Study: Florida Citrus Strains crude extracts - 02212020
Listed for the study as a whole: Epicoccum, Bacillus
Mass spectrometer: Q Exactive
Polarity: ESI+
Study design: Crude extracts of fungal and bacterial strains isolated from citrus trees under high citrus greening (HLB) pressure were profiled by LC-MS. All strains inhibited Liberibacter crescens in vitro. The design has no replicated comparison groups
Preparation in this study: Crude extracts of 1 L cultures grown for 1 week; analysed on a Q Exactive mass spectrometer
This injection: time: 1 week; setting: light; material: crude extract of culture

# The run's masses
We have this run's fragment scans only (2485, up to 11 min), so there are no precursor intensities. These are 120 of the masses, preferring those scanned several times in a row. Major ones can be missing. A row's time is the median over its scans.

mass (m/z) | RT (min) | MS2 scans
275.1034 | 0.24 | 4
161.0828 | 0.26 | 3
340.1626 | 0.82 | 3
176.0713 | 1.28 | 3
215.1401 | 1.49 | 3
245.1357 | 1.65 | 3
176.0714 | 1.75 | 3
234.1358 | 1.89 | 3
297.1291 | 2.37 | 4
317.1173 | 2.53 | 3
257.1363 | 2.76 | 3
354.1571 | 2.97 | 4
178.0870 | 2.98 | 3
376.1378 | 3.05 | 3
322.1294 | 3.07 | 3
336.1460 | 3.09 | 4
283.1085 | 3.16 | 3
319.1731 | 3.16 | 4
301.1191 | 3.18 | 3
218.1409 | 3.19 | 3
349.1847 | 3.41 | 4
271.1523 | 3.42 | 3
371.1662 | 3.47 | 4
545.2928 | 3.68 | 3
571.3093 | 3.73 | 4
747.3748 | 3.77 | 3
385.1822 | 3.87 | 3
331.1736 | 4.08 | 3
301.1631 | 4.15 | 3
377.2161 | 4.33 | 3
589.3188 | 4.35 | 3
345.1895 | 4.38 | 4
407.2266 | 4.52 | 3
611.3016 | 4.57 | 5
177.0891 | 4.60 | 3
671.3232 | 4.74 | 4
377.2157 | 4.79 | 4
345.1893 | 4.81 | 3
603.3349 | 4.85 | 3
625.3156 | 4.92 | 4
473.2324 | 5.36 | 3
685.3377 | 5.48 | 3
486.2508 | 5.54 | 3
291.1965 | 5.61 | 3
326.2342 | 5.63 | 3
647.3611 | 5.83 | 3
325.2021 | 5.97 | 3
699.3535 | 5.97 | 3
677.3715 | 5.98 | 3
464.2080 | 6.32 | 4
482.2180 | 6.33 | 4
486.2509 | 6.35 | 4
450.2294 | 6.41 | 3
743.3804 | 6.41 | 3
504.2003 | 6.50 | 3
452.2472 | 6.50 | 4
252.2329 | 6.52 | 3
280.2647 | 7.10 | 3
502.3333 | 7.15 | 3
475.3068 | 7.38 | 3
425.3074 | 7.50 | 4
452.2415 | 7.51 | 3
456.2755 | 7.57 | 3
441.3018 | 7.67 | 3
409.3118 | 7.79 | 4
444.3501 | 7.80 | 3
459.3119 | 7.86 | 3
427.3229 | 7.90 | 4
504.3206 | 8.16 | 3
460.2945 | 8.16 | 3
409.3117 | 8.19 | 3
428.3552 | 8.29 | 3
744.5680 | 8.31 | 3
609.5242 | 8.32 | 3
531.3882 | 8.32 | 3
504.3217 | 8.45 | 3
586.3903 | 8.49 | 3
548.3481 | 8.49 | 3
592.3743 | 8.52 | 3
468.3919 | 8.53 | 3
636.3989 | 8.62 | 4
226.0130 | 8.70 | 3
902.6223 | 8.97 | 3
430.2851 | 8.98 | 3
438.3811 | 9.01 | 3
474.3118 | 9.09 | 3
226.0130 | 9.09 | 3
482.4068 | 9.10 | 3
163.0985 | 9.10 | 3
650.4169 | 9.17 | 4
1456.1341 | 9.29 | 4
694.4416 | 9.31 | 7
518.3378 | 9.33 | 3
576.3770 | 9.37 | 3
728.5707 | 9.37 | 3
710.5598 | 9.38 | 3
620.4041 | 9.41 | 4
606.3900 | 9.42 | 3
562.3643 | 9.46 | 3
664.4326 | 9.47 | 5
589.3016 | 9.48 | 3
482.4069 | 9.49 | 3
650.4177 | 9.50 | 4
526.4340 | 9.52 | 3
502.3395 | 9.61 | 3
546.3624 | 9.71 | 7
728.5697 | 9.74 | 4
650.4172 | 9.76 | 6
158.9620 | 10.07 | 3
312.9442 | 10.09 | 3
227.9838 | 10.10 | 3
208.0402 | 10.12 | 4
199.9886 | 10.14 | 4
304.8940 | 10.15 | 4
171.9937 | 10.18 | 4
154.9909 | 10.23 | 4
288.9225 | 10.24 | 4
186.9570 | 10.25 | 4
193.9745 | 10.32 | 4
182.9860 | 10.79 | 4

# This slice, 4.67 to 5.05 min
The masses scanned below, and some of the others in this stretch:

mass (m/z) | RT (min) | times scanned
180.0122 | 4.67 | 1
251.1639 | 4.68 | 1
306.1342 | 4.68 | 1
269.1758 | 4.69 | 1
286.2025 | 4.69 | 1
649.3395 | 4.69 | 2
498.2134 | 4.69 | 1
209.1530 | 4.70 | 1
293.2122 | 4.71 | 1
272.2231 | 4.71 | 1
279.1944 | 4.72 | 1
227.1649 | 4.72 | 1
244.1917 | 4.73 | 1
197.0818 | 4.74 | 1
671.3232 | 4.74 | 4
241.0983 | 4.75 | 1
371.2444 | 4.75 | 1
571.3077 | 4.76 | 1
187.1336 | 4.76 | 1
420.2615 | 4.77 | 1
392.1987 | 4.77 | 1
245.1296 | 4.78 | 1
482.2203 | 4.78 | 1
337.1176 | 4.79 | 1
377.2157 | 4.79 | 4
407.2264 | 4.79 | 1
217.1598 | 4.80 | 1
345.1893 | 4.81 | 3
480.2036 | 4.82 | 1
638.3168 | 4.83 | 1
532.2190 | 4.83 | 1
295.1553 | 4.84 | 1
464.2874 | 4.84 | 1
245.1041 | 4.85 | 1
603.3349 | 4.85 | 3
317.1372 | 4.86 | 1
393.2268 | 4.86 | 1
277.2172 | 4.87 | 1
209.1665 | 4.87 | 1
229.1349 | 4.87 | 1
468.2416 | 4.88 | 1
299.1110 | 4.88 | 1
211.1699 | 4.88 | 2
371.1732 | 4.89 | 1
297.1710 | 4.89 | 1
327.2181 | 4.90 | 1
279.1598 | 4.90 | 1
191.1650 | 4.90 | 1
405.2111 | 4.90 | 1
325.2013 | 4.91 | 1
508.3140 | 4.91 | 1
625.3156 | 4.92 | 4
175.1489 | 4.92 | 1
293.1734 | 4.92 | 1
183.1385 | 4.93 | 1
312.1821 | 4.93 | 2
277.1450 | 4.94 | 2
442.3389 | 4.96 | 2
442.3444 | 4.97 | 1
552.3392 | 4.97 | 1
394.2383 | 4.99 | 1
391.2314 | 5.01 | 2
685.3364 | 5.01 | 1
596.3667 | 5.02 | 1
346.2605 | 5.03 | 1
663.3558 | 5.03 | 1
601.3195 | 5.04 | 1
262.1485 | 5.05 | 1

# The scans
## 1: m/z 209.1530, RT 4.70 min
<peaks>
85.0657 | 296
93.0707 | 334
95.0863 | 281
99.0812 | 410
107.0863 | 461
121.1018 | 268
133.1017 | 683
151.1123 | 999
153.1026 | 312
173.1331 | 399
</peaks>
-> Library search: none. No confident formula. Losses from the precursor: 2 H2O to 173.1331. Low-mass fragments fit 151.1123 C10H15O+, 133.1017 C10H13+, 121.1018 C9H13+, 107.0863 C8H11+, 99.0812 C6H11O+, 95.0863 C7H11+, 93.0707 C7H9+, 85.0657 C5H9O+.

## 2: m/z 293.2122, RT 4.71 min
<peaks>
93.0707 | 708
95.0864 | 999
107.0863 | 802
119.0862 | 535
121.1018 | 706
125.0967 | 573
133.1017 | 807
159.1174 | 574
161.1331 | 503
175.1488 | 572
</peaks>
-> C18H29O3+; most likely C18H28O3 as [M+H]+. No structure assigned. Estimated probability 0.85.
Peaks: 175.1488 = C13H19+ | 161.1331 = C12H17+ | 159.1174 = C12H15+ | 133.1017 = C10H13+ | 125.0967 = C8H13O+ | 121.1018 = C9H13+ | 119.0862 = C9H11+ | 107.0863 = C8H11+ | 95.0864 = C7H11+ | 93.0707 = C7H9+

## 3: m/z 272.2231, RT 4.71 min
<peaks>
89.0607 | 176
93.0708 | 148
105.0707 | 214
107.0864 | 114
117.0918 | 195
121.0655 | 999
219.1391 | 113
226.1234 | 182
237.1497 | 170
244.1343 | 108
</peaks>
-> C15H30NO3+; most likely C15H26O3 as [M+NH4]+. No structure assigned. Estimated probability 0.96.
Peaks: 121.0655 = C8H9O+ | 117.0918 = C6H13O2+ | 107.0864 = C8H11+ | 105.0707 = C8H9+ | 93.0708 = C7H9+

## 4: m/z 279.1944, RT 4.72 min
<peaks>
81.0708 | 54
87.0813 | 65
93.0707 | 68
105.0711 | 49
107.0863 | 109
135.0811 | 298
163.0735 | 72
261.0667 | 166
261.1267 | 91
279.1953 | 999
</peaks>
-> Best ion formula, uncertain: C15H28NaO3+. Another ion of the same compound would help confirm this. Estimated probability 0.65.
Peaks: 279.1953 = precursor | 163.0735 = C8H12NaO2+ | 135.0811 = C9H11O+ | 107.0863 = C8H11+ | 105.0711 = C8H9+ | 93.0707 = C7H9+ | 87.0813 = C5H11O+ | 81.0708 = C6H9+

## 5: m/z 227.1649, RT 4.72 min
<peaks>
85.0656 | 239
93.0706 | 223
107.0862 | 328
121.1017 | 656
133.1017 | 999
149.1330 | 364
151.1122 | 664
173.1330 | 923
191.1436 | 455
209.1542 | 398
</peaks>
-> C13H23O3+; most likely C13H22O3 as [M+H]+. No structure assigned. Estimated probability 0.84.
Peaks: 209.1542 = C13H21O2+ loss of H2O | 191.1436 = C13H19O+ loss of 2 H2O | 173.1330 = C13H17+ loss of 3 H2O | 151.1122 = C10H15O+ loss of C3H8O2 | 149.1330 = C11H17+ loss of C2H6O3 | 133.1017 = C10H13+ | 121.1017 = C9H13+ | 107.0862 = C8H11+ | 93.0706 = C7H9+ | 85.0656 = C5H9O+

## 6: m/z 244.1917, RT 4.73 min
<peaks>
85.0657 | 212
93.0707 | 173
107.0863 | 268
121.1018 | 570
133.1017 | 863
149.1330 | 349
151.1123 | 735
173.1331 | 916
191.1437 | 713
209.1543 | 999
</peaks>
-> Appears at about the same time as scan 5, and the two masses fit one molecule, C13H22O3, as [M+H]+ there and [M+NH4]+ here. The ion is then C13H26NO3+.
Peaks: 209.1543 = C13H21O2+ loss of H2O + NH3 | 191.1437 = C13H19O+ loss of 2 H2O + NH3 | 173.1331 = C13H17+ | 151.1123 = C10H15O+ | 149.1330 = C11H17+ | 133.1017 = C10H13+ | 121.1018 = C9H13+ | 107.0863 = C8H11+ | 93.0707 = C7H9+ | 85.0657 = C5H9O+

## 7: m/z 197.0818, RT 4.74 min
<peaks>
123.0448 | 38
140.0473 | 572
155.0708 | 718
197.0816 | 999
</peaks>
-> [M+H]+ of C10H12O4; best candidate, uncertain: 3',5'-Dimethoxy-4'-hydroxyacetophenone, COc1cc(C(C)=O)cc(OC)c1O. Estimated probability 0.56. Likely class: Organooxygen compounds.
Ranked candidates for C10H12O4 [M+H]+: 3',5'-Dimethoxy-4'-hydroxyacetophenone, COc1cc(C(C)=O)cc(OC)c1O, p=56% | 1-(3-hydroxy-4,5-dimethoxyphenyl)ethanone, COc1cc(C(C)=O)cc(O)c1OC, p=3% | none of these, p=41%
Peaks: 197.0816 = precursor | 155.0708 = C8H11O3+ loss of C2H2O | 140.0473 = C7H8O3+• | 123.0448 = C7H7O2+ loss of C3H6O2

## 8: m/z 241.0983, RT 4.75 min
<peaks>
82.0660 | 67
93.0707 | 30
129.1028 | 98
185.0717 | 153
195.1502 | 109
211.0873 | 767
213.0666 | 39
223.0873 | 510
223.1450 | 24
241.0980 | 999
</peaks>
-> C14H13N2O2+; most likely C14H12N2O2 as [M+H]+. No structure assigned. Estimated probability 0.96.
Ranked candidates for C14H12N2O2 [M+H]+: 3-hydroxy-1-(9H-pyrido[3,4-b]indol-1-yl)propan-1-one, O=C(CCO)c1nccc2c1[nH]c1ccccc12 (in silico), p=21% | none of these, p=79%
Peaks: 241.0980 = precursor | 223.0873 = C14H11N2O+ loss of H2O | 213.0666 = C12H9N2O2+ loss of C2H4 | 211.0873 = C13H11N2O+ loss of CH2O | 185.0717 = C11H9N2O+ loss of C3H4O | 82.0660 = C5H8N+

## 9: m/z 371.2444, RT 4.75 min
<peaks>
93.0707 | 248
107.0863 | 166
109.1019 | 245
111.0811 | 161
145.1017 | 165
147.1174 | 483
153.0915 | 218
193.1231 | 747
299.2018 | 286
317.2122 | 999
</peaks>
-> C20H35O6+; most likely C20H34O6 as [M+H]+. No structure assigned. Estimated probability 0.85.
Peaks: 317.2122 = C20H29O3+ loss of 3 H2O | 299.2018 = C20H27O2+ | 193.1231 = C12H17O2+ | 153.0915 = C9H13O2+ | 147.1174 = C11H15+ | 145.1017 = C11H13+ | 111.0811 = C7H11O+ | 109.1019 = C8H13+ | 107.0863 = C8H11+ | 93.0707 = C7H9+

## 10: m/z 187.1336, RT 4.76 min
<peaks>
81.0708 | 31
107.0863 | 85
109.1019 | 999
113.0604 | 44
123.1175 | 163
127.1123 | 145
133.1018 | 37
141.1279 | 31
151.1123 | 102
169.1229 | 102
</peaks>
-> C10H19O3+; most likely C10H18O3 as [M+H]+. No structure assigned. Estimated probability 0.70.
Peaks: 169.1229 = C10H17O2+ loss of H2O | 151.1123 = C10H15O+ loss of 2 H2O | 127.1123 = C8H15O+ loss of C2H4O2 | 123.1175 = C9H15+ loss of CH2O2 + H2O | 113.0604 = C6H9O2+ loss of C4H10O | 109.1019 = C8H13+ loss of C2H6O3 | 107.0863 = C8H11+

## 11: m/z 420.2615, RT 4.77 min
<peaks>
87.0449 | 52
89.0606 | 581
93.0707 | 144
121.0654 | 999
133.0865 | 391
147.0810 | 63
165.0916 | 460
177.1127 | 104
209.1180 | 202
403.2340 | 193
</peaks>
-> [M+NH4]+ of C20H34O8, probably OCCOCCOCCOCCOCCOCCOCCOc1ccccc1. Estimated probability 0.78. Likely class: Phenol ethers.
Ranked candidates for C20H34O8 [M+NH4]+: OCCOCCOCCOCCOCCOCCOCCOc1ccccc1, p=78% | none of these, p=22%
Peaks: 403.2340 = C20H35O8+ loss of NH3 | 209.1180 = C12H17O3+ | 177.1127 = C8H17O4+ | 165.0916 = C10H13O2+ | 147.0810 = C10H11O+ | 133.0865 = C6H13O3+ | 121.0654 = C8H9O+ | 93.0707 = C7H9+ | 89.0606 = C4H9O2+ | 87.0449 = C4H7O2+

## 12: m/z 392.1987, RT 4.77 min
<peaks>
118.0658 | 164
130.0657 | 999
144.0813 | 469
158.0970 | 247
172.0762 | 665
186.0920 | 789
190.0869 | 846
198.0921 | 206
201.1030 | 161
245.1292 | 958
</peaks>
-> C23H26N3O3+; most likely C23H25N3O3 as [M+H]+. No structure assigned. Estimated probability 1.00.
Ranked candidates for C23H25N3O3 [M+H]+: Colletotryptin D, CC(=O)NCCc1c(C(c2c[nH]c3ccccc23)C(O)CO)[nH]c2ccccc12, p=50% | none of these, p=50%
Peaks: 245.1292 = C14H17N2O2+ | 201.1030 = C12H13N2O+ | 198.0921 = C13H12NO+ | 190.0869 = C11H12NO2+ | 186.0920 = C12H12NO+ | 172.0762 = C11H10NO+ | 158.0970 = C11H12N+ | 144.0813 = C10H10N+ | 130.0657 = C9H8N+ | 118.0658 = C8H8N+

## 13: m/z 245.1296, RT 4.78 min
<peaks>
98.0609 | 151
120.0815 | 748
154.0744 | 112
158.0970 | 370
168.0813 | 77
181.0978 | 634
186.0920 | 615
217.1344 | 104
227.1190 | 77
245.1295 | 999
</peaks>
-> Ion formula C14H17N2O2+; adduct and structure open. Estimated probability 1.00.
Peaks: 245.1295 = precursor | 227.1190 = C14H15N2O+ loss of H2O | 217.1344 = C13H17N2O+ loss of CO | 186.0920 = C12H12NO+ loss of C2H5NO | 181.0978 = C9H13N2O2+ loss of C5H4 | 168.0813 = C12H10N+ loss of C2H7NO2 | 158.0970 = C11H12N+ loss of C3H5NO2 | 154.0744 = C7H10N2O2+• | 120.0815 = C8H10N+ | 98.0609 = C5H8NO+

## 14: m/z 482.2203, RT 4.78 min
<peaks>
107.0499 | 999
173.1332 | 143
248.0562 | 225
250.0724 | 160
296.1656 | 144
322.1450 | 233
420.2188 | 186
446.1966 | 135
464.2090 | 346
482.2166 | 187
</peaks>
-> Ion formula C27H32NO7+; adduct and structure open. Estimated probability 0.98.
Peaks: 482.2166 = precursor | 464.2090 = C27H30NO6+ loss of H2O | 420.2188 = C26H30NO4+ loss of CH2O3 | 322.1450 = C20H20NO3+ | 296.1656 = C19H22NO2+ | 250.0724 = C12H12NO5+ | 248.0562 = C12H10NO5+ | 173.1332 = C13H17+ | 107.0499 = C7H7O+

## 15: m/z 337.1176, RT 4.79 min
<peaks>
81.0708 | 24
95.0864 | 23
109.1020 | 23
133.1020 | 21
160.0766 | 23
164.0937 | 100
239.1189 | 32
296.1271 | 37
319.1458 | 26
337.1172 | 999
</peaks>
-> Best ion formula, uncertain: C17H18N2NaO4+. Another ion of the same compound would help confirm this. Estimated probability 0.73.
Peaks: 337.1172 = precursor | 239.1189 = C15H15N2O+ loss of C2H3NaO3 | 160.0766 = C10H10NO+ | 133.1020 = C10H13+ | 109.1020 = C8H13+ | 95.0864 = C7H11+ | 81.0708 = C6H9+

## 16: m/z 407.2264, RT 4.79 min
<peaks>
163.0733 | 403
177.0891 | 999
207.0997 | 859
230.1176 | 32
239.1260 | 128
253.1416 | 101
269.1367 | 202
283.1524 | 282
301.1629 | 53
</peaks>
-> C15H31N6O7+; most likely C15H30N6O7 as [M+H]+. No structure assigned. Estimated probability 0.75.
Ranked candidates for C15H30N6O7 [M+H]+: COCOCN(COC)c1nc(N(CO)COC)nc(N(COC)COC)n1, p=49% | none of these, p=51%
Peaks: 301.1629 = C11H21N6O4+ | 283.1524 = C10H23N2O7+ | 269.1367 = C9H21N2O7+ | 253.1416 = C9H21N2O6+ | 239.1260 = C8H19N2O6+ | 207.0997 = C8H11N6O+ | 177.0891 = C7H9N6+ | 163.0733 = C6H7N6+

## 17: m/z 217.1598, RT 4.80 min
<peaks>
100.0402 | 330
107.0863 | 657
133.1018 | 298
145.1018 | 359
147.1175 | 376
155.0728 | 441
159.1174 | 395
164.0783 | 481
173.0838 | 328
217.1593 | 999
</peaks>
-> Ion formula C15H21O+; adduct and structure open. Estimated probability 1.00.
Peaks: 217.1593 = precursor | 159.1174 = C12H15+ loss of C3H6O | 147.1175 = C11H15+ loss of C4H6O | 145.1018 = C11H13+ loss of C4H8O | 133.1018 = C10H13+ loss of C5H8O | 107.0863 = C8H11+

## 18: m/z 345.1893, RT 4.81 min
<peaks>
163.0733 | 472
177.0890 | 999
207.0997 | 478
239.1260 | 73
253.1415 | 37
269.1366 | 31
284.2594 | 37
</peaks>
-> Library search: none. Candidate ion formulas, none certain: C15H30NaO7+ 0.36.

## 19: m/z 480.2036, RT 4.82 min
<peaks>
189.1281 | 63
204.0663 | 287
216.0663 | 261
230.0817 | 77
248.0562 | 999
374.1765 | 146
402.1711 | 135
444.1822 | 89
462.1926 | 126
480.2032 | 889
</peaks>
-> Ion formula C27H30NO7+; adduct and structure open. Estimated probability 1.00.
Peaks: 480.2032 = precursor | 462.1926 = C27H28NO6+ loss of H2O | 444.1822 = C27H26NO5+ loss of 2 H2O | 402.1711 = C25H24NO4+ loss of C2H6O3 | 374.1765 = C24H24NO3+ | 248.0562 = C12H10NO5+ | 230.0817 = C13H12NO3+ | 216.0663 = C12H10NO3+ | 204.0663 = C11H10NO3+ | 189.1281 = C13H17O+

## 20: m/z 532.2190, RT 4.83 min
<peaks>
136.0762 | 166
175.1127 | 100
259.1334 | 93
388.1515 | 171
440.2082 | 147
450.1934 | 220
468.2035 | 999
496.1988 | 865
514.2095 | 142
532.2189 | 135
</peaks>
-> C27H34NO10+; most likely C27H33NO10 as [M+H]+. No structure assigned. Estimated probability 0.83.
Peaks: 532.2189 = precursor | 514.2095 = C27H32NO9+ loss of H2O | 496.1988 = C27H30NO8+ loss of 2 H2O | 468.2035 = C26H30NO7+ loss of CH2O2 + H2O | 450.1934 = C26H28NO6+ | 440.2082 = C25H30NO6+ loss of C2H4O4 | 259.1334 = C16H19O3+ | 175.1127 = C12H15O+ | 136.0762 = C8H10NO+

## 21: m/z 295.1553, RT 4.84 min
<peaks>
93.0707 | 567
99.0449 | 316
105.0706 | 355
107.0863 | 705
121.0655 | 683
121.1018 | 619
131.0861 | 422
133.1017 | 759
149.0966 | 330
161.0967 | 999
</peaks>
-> Ion formula C16H23O5+; adduct and structure open. Estimated probability 1.00.
Peaks: 161.0967 = C11H13O+ | 149.0966 = C10H13O+ | 133.1017 = C10H13+ | 131.0861 = C10H11+ | 121.1018 = C9H13+ | 121.0655 = C8H9O+ | 107.0863 = C8H11+ | 105.0706 = C8H9+ | 99.0449 = C5H7O2+ | 93.0707 = C7H9+

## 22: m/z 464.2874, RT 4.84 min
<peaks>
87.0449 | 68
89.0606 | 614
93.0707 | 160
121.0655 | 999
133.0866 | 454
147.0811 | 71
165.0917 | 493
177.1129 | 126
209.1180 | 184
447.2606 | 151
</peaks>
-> [M+NH4]+ of C22H38O9; best candidate, uncertain: OCCOCCOCCOCCOCCOCCOCCOCCOc1ccccc1. Estimated probability 0.68. Likely class: Phenol ethers.
Ranked candidates for C22H38O9 [M+NH4]+: OCCOCCOCCOCCOCCOCCOCCOCCOc1ccccc1, p=68% | none of these, p=32%
Peaks: 447.2606 = C22H39O9+ loss of NH3 | 209.1180 = C12H17O3+ | 177.1129 = C8H17O4+ | 165.0917 = C10H13O2+ | 147.0811 = C10H11O+ | 133.0866 = C6H13O3+ | 121.0655 = C8H9O+ | 93.0707 = C7H9+ | 89.0606 = C4H9O2+ | 87.0449 = C4H7O2+

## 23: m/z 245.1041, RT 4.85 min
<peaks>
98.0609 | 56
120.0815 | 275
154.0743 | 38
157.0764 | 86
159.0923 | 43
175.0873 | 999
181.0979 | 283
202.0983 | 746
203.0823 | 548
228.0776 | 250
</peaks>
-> C12H13N4O2+; most likely C12H12N4O2 as [M+H]+. No structure assigned. Estimated probability 0.99.
Ranked candidates for C12H12N4O2 [M+H]+: Cc1cc2ncc(C(=O)NC(N)=O)nc2cc1C (in silico), p=19% | none of these, p=81%
Peaks: 228.0776 = C12H10N3O2+ loss of NH3 | 203.0823 = C11H11N2O2+ loss of CH2N2 | 202.0983 = C11H12N3O+ loss of HNCO | 175.0873 = C10H11N2O+ loss of C2H2N2O | 159.0923 = C10H11N2+ loss of C2H2N2O2 | 157.0764 = C10H9N2+ loss of C2H4N2O2 | 120.0815 = C8H10N+ | 98.0609 = C5H8NO+

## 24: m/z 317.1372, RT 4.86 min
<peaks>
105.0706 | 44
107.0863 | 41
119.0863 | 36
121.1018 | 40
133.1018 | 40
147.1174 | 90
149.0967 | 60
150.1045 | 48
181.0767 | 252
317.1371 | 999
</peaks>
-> Best ion formula, uncertain: C16H22NaO5+. Estimated probability 0.60.
Peaks: 317.1371 = precursor | 150.1045 = C10H14O+• | 149.0967 = C10H13O+ | 147.1174 = C11H15+ | 133.1018 = C10H13+ | 121.1018 = C9H13+ | 119.0863 = C9H11+ | 107.0863 = C8H11+ | 105.0706 = C8H9+

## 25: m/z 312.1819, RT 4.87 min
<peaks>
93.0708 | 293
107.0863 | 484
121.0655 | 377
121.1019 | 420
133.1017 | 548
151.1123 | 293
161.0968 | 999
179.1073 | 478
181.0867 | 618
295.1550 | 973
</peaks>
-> C16H26NO5+; most likely C16H22O5 as [M+NH4]+. No structure assigned. Estimated probability 0.99.
Peaks: 295.1550 = C16H23O5+ loss of NH3 | 181.0867 = C10H13O3+ | 179.1073 = C11H15O2+ | 161.0968 = C11H13O+ | 151.1123 = C10H15O+ | 133.1017 = C10H13+ | 121.1019 = C9H13+ | 121.0655 = C8H9O+ | 107.0863 = C8H11+ | 93.0708 = C7H9+

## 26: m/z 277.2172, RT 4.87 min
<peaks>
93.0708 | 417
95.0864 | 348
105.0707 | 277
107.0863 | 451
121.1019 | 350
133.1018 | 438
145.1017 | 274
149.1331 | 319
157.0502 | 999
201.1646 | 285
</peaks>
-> Ion formula C18H29O2+; adduct and structure open. Estimated probability 0.98.
Peaks: 201.1646 = C15H21+ loss of C3H8O2 | 149.1331 = C11H17+ | 145.1017 = C11H13+ | 133.1018 = C10H13+ | 121.1019 = C9H13+ | 107.0863 = C8H11+ | 105.0707 = C8H9+ | 95.0864 = C7H11+ | 93.0708 = C7H9+

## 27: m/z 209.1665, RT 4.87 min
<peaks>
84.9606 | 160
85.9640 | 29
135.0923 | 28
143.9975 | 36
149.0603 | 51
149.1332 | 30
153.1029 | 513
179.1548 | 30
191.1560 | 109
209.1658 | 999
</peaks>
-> Best ion formula, uncertain: C12H21N2O+. Estimated probability 0.67.
Peaks: 209.1658 = precursor | 191.1560 = C12H19N2+ loss of H2O | 179.1548 = C11H19N2+ loss of CH2O | 153.1029 = C8H13N2O+ loss of C4H8 | 149.1332 = C11H17+ loss of CH4N2O | 135.0923 = C8H11N2+ loss of C4H10O

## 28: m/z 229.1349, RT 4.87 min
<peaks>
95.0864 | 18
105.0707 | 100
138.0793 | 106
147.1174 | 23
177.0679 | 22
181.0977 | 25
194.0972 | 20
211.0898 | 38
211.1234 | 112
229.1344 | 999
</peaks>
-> C14H17N2O+; most likely C14H16N2O as [M+H]+. No structure assigned. Estimated probability 0.96.
Peaks: 229.1344 = precursor | 211.1234 = C14H15N2+ loss of H2O | 194.0972 = C14H12N+ loss of H2O + NH3 | 147.1174 = C11H15+ loss of C3H2N2O | 138.0793 = C7H10N2O+• | 105.0707 = C8H9+ | 95.0864 = C7H11+

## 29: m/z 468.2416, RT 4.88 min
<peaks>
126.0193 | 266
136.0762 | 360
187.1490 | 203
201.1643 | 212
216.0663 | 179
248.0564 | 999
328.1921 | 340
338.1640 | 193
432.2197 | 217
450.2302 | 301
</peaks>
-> C27H34NO6+; most likely C27H33NO6 as [M+H]+. No structure assigned. Estimated probability 0.92.
Peaks: 450.2302 = C27H32NO5+ loss of H2O | 432.2197 = C27H30NO4+ loss of 2 H2O | 328.1921 = C20H26NO3+ | 248.0564 = C12H10NO5+ | 216.0663 = C12H10NO3+ | 201.1643 = C15H21+ | 187.1490 = C14H19+ | 136.0762 = C8H10NO+ | 126.0193 = C5H4NO3+

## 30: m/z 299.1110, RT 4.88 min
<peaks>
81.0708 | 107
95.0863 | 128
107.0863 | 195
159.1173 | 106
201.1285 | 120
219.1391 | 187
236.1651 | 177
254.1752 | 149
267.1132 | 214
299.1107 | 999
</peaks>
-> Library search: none. No confident formula. Low-mass fragments fit 159.1173 C12H15+, 107.0863 C8H11+, 95.0863 C7H11+, 81.0708 C6H9+.

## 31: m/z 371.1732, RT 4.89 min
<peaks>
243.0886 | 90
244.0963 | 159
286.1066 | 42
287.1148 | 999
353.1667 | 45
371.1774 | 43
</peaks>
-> Best ion formula, uncertain: C19H23N4O4+. Estimated probability 0.64.
Peaks: 371.1774 = precursor | 287.1148 = C14H15N4O3+ loss of C5H8O | 244.0963 = C12H12N4O2+• | 243.0886 = C12H11N4O2+

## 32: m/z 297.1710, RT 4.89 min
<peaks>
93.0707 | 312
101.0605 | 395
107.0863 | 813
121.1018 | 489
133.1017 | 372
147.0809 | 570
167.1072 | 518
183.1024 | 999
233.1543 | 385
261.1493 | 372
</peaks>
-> Ion formula C16H25O5+; adduct and structure open. Estimated probability 0.98.
Peaks: 261.1493 = C16H21O3+ loss of 2 H2O | 233.1543 = C15H21O2+ loss of CH2O2 + H2O | 183.1024 = C10H15O3+ | 167.1072 = C10H15O2+ | 147.0809 = C10H11O+ | 133.1017 = C10H13+ | 121.1018 = C9H13+ | 107.0863 = C8H11+ | 101.0605 = C5H9O2+ | 93.0707 = C7H9+

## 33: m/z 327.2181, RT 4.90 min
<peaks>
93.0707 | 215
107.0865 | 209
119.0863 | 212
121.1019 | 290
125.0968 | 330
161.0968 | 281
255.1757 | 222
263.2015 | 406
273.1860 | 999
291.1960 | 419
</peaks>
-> C18H31O5+; most likely C18H30O5 as [M+H]+. No structure assigned. Estimated probability 0.82.
Peaks: 291.1960 = C18H27O3+ loss of 2 H2O | 273.1860 = C18H25O2+ loss of 3 H2O | 263.2015 = C17H27O2+ loss of CH2O2 + H2O | 255.1757 = C18H23O+ | 161.0968 = C11H13O+ | 125.0968 = C8H13O+ | 121.1019 = C9H13+ | 119.0863 = C9H11+ | 107.0865 = C8H11+ | 93.0707 = C7H9+

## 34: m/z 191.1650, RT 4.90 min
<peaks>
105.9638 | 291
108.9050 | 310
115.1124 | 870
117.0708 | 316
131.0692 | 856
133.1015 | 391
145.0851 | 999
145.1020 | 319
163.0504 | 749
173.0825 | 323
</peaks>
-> Best ion formula, uncertain: C10H23O3+. The call may need more than this one scan. Some main peaks are unassigned, so the spectrum may be mixed.

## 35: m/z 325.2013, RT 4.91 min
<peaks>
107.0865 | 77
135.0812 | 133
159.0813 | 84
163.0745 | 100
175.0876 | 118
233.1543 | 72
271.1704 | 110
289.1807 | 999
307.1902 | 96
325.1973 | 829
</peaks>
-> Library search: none. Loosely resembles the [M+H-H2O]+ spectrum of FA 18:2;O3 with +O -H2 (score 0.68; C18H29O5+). Candidate ion formulas, none certain: C18H29O5+ 0.66. Under C18H29O5+: fragment formulas: 289.1807 C18H25O3+, 271.1704 C18H23O2+, 233.1543 C15H21O2+, 159.0813 C11H11O+, 135.0812 C9H11O+, 107.0865 C8H11+. Losses from the precursor: 2 H2O to 289.1807, 3 H2O to 271.1704.

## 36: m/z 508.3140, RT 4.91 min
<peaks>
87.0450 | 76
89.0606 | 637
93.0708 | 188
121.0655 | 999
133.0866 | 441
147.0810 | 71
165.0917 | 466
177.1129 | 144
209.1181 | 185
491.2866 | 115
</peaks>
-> [M+NH4]+ of C24H42O10, probably OCCOCCOCCOCCOCCOCCOCCOCCOCCOc1ccccc1. Estimated probability 0.76. Likely class: Phenol ethers.
Ranked candidates for C24H42O10 [M+NH4]+: OCCOCCOCCOCCOCCOCCOCCOCCOCCOc1ccccc1, p=76% | none of these, p=24%
Peaks: 491.2866 = C24H43O10+ loss of NH3 | 209.1181 = C12H17O3+ | 177.1129 = C8H17O4+ | 165.0917 = C10H13O2+ | 147.0810 = C10H11O+ | 133.0866 = C6H13O3+ | 121.0655 = C8H9O+ | 93.0708 = C7H9+ | 89.0606 = C4H9O2+ | 87.0450 = C4H7O2+

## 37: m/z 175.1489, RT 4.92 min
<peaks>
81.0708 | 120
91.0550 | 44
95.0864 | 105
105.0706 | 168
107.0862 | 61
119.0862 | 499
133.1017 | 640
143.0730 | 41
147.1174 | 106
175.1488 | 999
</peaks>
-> Ion formula C13H19+; adduct and structure open. Estimated probability 1.00.
Ranked candidates for C13H20O [M+H-H2O]+: 2,5,5-trimethyl-1,3,6,7-tetrahydronaphthalen-2-ol, CC1(O)CC=C2C(=CCCC2(C)C)C1, p=12% | CC1=CC2=CC(O)CC(C)(C)C2CC1 (in silico), p=3% | none of these, p=85%
Peaks: 175.1488 = precursor | 147.1174 = C11H15+ loss of C2H4 | 133.1017 = C10H13+ loss of C3H6 | 119.0862 = C9H11+ loss of C4H8 | 107.0862 = C8H11+ loss of C5H8 | 105.0706 = C8H9+ loss of C5H10 | 95.0864 = C7H11+ loss of C6H8 | 91.0550 = C7H7+ loss of C6H12 | 81.0708 = C6H9+ loss of C7H10

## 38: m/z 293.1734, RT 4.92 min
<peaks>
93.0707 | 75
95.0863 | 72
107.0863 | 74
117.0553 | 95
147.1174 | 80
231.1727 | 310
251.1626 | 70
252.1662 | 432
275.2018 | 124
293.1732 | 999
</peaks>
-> Best ion formula, uncertain: C15H26NaO4+. The call may need more than this one scan. Estimated probability 0.78.
Peaks: 293.1732 = precursor | 251.1626 = C13H24NaO3+ loss of C2H2O | 231.1727 = C14H24NaO+ loss of CH2O3 | 147.1174 = C11H15+ | 117.0553 = C5H9O3+ | 107.0863 = C8H11+ | 95.0863 = C7H11+ | 93.0707 = C7H9+

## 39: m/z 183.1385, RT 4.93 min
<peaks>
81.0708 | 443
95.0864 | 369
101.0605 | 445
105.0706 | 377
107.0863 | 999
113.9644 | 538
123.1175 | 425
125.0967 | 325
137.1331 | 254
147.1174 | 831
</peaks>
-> C11H19O2+; most likely C11H18O2 as [M+H]+. No structure assigned. Estimated probability 0.73.
Peaks: 147.1174 = C11H15+ loss of 2 H2O | 137.1331 = C10H17+ loss of CH2O2 | 125.0967 = C8H13O+ loss of C3H6O | 123.1175 = C9H15+ loss of C2H4O2 | 107.0863 = C8H11+ loss of C3H8O2 | 105.0706 = C8H9+ | 101.0605 = C5H9O2+ loss of C6H10 | 95.0864 = C7H11+ loss of C4H8O2 | 81.0708 = C6H9+

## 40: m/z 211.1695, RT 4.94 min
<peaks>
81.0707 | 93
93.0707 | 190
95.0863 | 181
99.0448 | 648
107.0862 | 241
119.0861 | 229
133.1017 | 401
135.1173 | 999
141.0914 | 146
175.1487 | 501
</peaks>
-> C13H23O2+; most likely C13H22O2 as [M+H]+. No structure assigned. Estimated probability 0.96.
Peaks: 175.1487 = C13H19+ loss of 2 H2O | 141.0914 = C8H13O2+ loss of C5H10 | 135.1173 = C10H15+ loss of C3H8O2 | 133.1017 = C10H13+ | 107.0862 = C8H11+ | 99.0448 = C5H7O2+ | 95.0863 = C7H11+ | 93.0707 = C7H9+ | 81.0707 = C6H9+

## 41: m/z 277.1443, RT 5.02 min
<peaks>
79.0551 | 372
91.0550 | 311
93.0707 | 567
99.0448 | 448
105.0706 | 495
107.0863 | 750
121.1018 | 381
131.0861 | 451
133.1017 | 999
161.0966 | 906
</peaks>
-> Elutes with scan 25, and together they fit one molecule, C16H22O5, as [M+NH4]+ there and [M+H-H2O]+ here. That would make the ion C16H21O4+.
Peaks: 161.0966 = C11H13O+ | 133.1017 = C10H13+ | 131.0861 = C10H11+ | 121.1018 = C9H13+ | 107.0863 = C8H11+ | 105.0706 = C8H9+ | 99.0448 = C5H7O2+ | 93.0707 = C7H9+ | 91.0550 = C7H7+ | 79.0551 = C6H7+

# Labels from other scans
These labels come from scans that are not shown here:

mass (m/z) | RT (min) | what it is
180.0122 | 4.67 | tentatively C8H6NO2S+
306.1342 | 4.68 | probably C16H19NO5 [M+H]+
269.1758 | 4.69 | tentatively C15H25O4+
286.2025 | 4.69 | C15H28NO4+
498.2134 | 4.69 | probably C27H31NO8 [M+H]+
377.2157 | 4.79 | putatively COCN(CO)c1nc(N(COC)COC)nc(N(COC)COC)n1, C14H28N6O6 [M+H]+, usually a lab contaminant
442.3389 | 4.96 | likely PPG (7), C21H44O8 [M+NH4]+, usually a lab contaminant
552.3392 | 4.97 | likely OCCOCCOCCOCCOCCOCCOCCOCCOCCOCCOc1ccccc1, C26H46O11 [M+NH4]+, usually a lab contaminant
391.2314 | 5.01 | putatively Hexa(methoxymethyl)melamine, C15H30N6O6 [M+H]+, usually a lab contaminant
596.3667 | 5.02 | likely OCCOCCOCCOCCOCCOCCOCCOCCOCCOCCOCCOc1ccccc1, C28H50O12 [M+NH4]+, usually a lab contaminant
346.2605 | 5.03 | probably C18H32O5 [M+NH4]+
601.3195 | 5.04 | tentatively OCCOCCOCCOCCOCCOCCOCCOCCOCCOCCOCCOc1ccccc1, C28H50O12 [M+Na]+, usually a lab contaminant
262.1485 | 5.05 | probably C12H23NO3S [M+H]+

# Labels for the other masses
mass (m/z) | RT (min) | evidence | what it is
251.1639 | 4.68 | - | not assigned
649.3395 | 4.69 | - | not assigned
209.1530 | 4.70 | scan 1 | not assigned
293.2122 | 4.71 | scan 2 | probably C18H28O3 [M+H]+
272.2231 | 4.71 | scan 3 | probably C15H26O3 [M+NH4]+
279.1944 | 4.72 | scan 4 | tentatively C15H28NaO3+
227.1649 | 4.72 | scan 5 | probably C13H22O3 [M+H]+
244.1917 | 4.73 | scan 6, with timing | probably [M+NH4]+ of the molecule that gives 227.1649 (C13H22O3)
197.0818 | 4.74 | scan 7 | tentatively 3',5'-Dimethoxy-4'-hydroxyacetophenone, C10H12O4 [M+H]+
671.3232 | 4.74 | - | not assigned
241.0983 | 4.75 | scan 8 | probably C14H12N2O2 [M+H]+
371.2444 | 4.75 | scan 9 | probably C20H34O6 [M+H]+
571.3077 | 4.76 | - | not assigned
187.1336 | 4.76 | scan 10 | probably C10H18O3 [M+H]+
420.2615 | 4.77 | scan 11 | likely OCCOCCOCCOCCOCCOCCOCCOc1ccccc1, C20H34O8 [M+NH4]+, usually a lab contaminant
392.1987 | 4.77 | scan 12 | probably C23H25N3O3 [M+H]+
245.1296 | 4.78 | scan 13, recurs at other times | C14H17N2O2+ (perhaps background, or a peak's tail)
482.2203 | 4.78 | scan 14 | C27H32NO7+
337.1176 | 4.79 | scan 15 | tentatively C17H18N2NaO4+
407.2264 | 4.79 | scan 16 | probably C15H30N6O7 [M+H]+
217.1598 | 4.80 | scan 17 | C15H21O+
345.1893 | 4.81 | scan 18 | not assigned
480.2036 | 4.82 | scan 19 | C27H30NO7+
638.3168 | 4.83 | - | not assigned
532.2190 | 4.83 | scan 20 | probably C27H33NO10 [M+H]+
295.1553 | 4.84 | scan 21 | C16H23O5+
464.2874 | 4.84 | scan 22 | tentatively OCCOCCOCCOCCOCCOCCOCCOCCOc1ccccc1, C22H38O9 [M+NH4]+, usually a lab contaminant
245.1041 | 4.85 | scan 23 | probably C12H12N4O2 [M+H]+
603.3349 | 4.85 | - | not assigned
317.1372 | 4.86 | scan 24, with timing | probably [M+Na]+ of the molecule that gives 312.1821 (C16H22O5)
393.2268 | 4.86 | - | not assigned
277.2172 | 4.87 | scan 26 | C18H29O2+
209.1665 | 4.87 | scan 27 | tentatively C12H21N2O+
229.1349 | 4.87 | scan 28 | probably C14H16N2O [M+H]+
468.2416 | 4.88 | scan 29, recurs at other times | probably C27H33NO6 [M+H]+ (perhaps background, or a peak's tail)
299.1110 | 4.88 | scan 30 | not assigned
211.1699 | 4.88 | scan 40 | probably C13H22O2 [M+H]+
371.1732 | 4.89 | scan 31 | tentatively C19H23N4O4+
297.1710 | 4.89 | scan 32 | C16H25O5+
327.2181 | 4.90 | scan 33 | probably C18H30O5 [M+H]+
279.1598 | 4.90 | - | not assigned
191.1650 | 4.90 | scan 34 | tentatively C10H23O3+ (the spectrum may be mixed)
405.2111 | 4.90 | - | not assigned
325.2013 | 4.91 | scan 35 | not assigned
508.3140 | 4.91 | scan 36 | likely OCCOCCOCCOCCOCCOCCOCCOCCOCCOc1ccccc1, C24H42O10 [M+NH4]+, usually a lab contaminant
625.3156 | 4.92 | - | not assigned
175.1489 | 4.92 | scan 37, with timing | probably [M+H-2H2O]+ of the molecule that gives 211.1699 (C13H22O2)
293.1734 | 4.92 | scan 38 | tentatively C15H26NaO4+
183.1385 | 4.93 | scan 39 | probably C11H18O2 [M+H]+
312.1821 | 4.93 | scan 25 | probably C16H22O5 [M+NH4]+
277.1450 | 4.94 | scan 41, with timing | probably [M+H-H2O]+ of the molecule that gives 312.1821 (C16H22O5)
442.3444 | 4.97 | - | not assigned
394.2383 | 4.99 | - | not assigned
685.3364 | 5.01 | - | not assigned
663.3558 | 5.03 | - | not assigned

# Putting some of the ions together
- At 4.72 min, 2 masses probably come from one molecule, C13H22O3: 227.1649 [M+H]+ and 244.1917 [M+NH4]+.
- At 4.88 min, 2 masses probably come from one molecule, C13H22O2: 211.1699 [M+H]+ and 175.1489 [M+H-2H2O]+.
- At 4.93 min, 3 masses probably come from one molecule, C16H22O5: 312.1821 [M+NH4]+, 317.1372 [M+Na]+ and 277.1450 [M+H-H2O]+.